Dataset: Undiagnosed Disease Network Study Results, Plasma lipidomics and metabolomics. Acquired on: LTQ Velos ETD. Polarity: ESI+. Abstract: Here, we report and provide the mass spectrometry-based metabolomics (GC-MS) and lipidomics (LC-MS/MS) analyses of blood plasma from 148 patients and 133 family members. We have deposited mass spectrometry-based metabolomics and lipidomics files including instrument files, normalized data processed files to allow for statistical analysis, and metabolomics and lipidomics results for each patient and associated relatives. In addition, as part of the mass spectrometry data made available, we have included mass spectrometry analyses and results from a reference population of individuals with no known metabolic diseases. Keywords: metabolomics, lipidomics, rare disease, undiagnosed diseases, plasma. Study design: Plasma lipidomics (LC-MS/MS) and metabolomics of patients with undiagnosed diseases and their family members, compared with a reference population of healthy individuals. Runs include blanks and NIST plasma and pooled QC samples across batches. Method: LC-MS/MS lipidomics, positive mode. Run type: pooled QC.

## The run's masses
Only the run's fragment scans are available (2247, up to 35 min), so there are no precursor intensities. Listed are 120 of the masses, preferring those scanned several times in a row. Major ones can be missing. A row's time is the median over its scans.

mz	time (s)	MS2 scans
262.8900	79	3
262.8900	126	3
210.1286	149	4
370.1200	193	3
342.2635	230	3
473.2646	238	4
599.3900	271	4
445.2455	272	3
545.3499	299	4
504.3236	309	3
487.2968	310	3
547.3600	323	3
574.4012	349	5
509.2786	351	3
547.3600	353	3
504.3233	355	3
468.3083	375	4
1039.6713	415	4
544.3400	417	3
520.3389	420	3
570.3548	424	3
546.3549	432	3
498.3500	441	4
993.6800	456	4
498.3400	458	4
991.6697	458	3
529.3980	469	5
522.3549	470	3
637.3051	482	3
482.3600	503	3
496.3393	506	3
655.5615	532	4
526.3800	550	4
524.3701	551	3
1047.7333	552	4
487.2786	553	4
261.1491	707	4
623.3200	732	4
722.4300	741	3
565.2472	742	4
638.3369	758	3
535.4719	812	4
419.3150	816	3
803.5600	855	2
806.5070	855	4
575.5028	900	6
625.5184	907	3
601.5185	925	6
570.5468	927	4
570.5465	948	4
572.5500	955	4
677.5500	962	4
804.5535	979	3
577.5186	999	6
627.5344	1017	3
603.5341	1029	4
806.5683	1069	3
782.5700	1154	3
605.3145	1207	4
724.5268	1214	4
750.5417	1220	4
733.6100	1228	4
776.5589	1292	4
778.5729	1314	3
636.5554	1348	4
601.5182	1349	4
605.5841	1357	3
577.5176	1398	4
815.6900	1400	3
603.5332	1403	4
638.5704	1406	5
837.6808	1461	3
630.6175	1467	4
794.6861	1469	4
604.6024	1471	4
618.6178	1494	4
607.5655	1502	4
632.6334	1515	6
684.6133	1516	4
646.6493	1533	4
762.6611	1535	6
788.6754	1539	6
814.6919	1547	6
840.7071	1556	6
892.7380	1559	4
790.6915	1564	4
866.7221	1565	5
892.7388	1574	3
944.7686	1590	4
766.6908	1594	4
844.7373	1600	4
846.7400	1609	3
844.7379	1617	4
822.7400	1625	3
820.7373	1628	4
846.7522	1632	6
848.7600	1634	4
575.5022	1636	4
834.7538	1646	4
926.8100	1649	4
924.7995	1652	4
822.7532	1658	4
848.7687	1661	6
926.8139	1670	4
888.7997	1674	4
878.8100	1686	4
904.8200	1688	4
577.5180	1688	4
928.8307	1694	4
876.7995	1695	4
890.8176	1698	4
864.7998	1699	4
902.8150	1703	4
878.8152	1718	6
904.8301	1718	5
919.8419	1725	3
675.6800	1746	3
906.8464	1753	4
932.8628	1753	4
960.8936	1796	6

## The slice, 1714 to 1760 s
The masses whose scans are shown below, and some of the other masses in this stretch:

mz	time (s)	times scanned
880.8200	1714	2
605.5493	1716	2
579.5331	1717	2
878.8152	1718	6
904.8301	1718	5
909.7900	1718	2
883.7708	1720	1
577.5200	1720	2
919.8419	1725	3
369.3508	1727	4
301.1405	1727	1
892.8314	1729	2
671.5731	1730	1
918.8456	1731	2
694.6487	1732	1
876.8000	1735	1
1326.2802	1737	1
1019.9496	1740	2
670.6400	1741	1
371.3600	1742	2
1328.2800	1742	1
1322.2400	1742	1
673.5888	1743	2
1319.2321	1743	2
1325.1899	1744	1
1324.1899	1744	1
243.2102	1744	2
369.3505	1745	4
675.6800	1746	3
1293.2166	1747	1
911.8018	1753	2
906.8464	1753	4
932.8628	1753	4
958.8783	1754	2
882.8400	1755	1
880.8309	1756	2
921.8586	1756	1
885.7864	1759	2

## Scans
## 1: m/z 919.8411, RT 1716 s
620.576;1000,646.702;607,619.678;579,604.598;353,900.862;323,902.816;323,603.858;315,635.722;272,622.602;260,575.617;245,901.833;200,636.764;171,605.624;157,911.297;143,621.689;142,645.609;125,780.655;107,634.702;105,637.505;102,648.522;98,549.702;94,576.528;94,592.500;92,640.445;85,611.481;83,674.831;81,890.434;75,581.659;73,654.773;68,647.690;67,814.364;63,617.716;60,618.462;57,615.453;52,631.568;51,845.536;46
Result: Composition C57H111N2O6+; not identified further. This ion alone may not settle the call.

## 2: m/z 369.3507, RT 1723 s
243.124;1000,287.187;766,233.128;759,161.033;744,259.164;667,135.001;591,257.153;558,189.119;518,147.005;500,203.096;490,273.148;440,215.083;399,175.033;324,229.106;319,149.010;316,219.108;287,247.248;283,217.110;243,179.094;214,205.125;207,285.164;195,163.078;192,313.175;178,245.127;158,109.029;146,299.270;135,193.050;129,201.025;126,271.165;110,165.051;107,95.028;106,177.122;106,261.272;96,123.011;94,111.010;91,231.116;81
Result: Composition C27H45+; not identified further. This scan alone may not settle the call. Much of the strong signal is not assigned to this ion.

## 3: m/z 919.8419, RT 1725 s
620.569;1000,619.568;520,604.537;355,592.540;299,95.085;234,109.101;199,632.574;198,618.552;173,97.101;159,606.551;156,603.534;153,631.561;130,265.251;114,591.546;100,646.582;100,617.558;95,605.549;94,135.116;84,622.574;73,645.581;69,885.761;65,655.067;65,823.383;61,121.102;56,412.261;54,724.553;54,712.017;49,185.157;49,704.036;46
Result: Composition C57H111N2O6+; not identified further. This ion alone may not settle the call.
Peaks:
632.574 C41H76O4+•
631.561 C36H75N2O6+
619.568 C40H75O4+
591.546 C37H71N2O3+
135.116 C10H15+
109.101 C8H13+
97.101 C7H13+
95.085 C7H11+

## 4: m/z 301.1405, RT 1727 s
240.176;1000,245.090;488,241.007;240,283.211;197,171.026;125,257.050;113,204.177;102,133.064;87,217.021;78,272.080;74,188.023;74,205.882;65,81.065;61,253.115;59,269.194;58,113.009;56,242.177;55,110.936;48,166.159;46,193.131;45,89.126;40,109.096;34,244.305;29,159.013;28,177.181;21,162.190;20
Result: Tentative composition C16H22NaO4+. This scan alone may not settle the call. Much of the strong signal is not assigned to this ion.

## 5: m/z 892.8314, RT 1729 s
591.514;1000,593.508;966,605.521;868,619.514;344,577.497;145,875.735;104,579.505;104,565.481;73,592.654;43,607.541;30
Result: Tentative composition C56H110NO6+. This scan alone may not settle the call. Much of the strong signal is not assigned to this ion.

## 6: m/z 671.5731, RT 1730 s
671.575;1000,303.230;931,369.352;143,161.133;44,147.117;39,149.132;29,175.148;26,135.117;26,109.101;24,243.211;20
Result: Tentatively the lipid CE 18:2 (C45H76O2, [M+Na]+).
Peaks:
671.575 C45H76NaO2+ precursor
369.352 C27H45+
303.230 C18H32NaO2+
161.133 C12H17+
147.117 C11H15+

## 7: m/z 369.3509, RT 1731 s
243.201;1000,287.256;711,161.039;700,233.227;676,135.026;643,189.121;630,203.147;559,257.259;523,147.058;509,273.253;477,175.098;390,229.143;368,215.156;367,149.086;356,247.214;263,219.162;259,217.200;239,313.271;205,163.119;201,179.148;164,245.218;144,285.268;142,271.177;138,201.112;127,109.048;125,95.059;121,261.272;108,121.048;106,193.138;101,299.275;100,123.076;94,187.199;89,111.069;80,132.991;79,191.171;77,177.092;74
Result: Tentative composition C27H45+. This scan alone may not settle the call. Much of the strong signal is not assigned to this ion.

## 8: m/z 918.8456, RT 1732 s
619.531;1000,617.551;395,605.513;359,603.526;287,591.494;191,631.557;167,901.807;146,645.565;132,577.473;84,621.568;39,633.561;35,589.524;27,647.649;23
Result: Tentative composition C58H112NO6+.
Peaks:
619.531 C39H71O5+
617.551 C40H73O4+
605.513 C38H69O5+

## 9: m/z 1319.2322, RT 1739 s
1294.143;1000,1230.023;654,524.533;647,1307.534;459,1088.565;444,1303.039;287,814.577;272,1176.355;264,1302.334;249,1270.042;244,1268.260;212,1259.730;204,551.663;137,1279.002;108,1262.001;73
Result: Tentative composition C90H160NO4+. This ion alone may not settle the call. Much of the strong signal is not assigned to this ion.

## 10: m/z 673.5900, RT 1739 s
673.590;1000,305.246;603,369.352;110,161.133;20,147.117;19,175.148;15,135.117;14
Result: Likely formula C45H78O2 ([M+Na]+, ion C45H78NaO2+). Likely class: Steroids and steroid derivatives.
Peaks:
673.590 C45H78NaO2+ precursor
369.352 C27H45+
305.246 C18H34NaO2+

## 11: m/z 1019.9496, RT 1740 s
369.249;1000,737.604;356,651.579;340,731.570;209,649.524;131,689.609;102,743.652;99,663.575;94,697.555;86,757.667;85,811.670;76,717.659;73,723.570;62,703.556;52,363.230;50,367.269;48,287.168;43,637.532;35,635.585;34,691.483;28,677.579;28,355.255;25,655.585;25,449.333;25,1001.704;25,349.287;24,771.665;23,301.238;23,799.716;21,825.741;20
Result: Tentative composition C72H123O2+. This scan alone may not settle the call. Much of the strong signal is not assigned to this ion.

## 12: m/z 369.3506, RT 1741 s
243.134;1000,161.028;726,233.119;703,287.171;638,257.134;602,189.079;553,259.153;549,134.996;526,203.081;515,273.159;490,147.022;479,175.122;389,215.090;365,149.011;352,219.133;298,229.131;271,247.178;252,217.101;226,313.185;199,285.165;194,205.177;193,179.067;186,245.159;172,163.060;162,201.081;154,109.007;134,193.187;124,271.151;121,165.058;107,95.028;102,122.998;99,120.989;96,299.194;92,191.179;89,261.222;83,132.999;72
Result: Composition C27H45+; not identified further. This scan alone may not settle the call. Much of the strong signal is not assigned to this ion.

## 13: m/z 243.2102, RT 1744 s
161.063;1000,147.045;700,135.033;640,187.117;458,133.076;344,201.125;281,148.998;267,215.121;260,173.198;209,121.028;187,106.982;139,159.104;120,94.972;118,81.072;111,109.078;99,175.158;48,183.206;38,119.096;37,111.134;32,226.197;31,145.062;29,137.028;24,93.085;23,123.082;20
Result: Composition C18H27+; not identified further. This scan alone may not settle the call. Much of the strong signal is not assigned to this ion.

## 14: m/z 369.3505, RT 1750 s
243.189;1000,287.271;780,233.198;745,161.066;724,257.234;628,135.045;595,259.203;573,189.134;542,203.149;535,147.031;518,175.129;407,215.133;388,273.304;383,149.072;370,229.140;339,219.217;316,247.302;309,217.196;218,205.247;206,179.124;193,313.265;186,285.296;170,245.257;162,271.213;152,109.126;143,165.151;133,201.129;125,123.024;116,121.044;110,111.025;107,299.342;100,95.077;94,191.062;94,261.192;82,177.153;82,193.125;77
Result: Tentative composition C27H45+. This scan alone may not settle the call. Much of the strong signal is not assigned to this ion.

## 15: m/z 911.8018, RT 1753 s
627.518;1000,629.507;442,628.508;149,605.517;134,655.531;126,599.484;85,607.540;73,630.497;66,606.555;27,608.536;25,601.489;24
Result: Composition C57H108NaO6+; not identified further. This scan alone may not settle the call.

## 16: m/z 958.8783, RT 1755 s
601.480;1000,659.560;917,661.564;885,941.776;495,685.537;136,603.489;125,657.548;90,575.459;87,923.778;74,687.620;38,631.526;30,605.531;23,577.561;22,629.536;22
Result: Tentative composition C61H116NO6+.
Peaks:
661.564 C41H75NO5+•
659.560 C42H75O5+
603.489 C37H65NO5+•

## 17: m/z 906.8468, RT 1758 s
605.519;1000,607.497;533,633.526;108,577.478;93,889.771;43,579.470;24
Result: Tentative composition C57H112NO6+. Much of the strong signal is not assigned to this ion.

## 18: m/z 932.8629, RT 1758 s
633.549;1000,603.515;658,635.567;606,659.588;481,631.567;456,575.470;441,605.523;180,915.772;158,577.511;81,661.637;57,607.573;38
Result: Composition C59H114NO6+; not identified further. This scan alone may not settle the call.

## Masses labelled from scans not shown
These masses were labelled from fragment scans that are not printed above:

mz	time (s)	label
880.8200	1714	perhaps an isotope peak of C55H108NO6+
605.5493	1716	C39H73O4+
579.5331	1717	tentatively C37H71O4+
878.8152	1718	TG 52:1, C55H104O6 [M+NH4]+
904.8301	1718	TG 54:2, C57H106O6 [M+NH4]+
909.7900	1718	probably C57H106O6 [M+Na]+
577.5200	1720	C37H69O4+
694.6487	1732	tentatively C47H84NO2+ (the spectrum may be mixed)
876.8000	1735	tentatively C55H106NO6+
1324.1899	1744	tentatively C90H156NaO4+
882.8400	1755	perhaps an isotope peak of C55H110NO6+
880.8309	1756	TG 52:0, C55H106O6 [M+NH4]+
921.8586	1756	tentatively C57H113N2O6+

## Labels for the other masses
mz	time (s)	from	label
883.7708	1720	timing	probably [M+Na]+ of the molecule that gives 878.8152 (TG 52:1)
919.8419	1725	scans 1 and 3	probably C57H111N2O6+
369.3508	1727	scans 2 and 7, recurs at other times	probably C27H45+ (the spectrum may be mixed) (perhaps background, or a peak's tail)
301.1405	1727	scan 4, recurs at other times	tentatively C16H22NaO4+ (the spectrum may be mixed) (perhaps background, or a peak's tail)
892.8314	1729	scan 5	tentatively C56H110NO6+ (the spectrum may be mixed)
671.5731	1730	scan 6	tentatively CE 18:2, C45H76O2 [M+Na]+
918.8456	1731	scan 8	tentatively C58H112NO6+
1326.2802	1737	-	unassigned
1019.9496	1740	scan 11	tentatively C72H123O2+ (the spectrum may be mixed)
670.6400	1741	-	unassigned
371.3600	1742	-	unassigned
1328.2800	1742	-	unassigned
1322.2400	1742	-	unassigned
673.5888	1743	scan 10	probably C45H78O2 [M+Na]+
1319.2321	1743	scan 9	tentatively C90H160NO4+ (the spectrum may be mixed)
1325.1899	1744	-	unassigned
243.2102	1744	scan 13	probably C18H27+ (the spectrum may be mixed)
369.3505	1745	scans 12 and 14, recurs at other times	probably C27H45+ (the spectrum may be mixed) (perhaps background, or a peak's tail)
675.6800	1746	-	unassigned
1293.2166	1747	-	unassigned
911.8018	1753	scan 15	probably C57H108NaO6+
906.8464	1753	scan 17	tentatively C57H112NO6+ (the spectrum may be mixed)
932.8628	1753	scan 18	probably C59H114NO6+
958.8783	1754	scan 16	tentatively C61H116NO6+
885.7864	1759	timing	probably [M+Na]+ of the molecule that gives 880.8309 (TG 52:0)

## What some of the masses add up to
- At 1718 s, 2 masses probably come from one molecule, TG 52:1 (C55H104O6): 878.8152 [M+NH4]+ and 883.7708 [M+Na]+.
- At 1756 s, 2 masses probably come from one molecule, TG 52:0 (C55H106O6): 880.8309 [M+NH4]+ and 885.7864 [M+Na]+.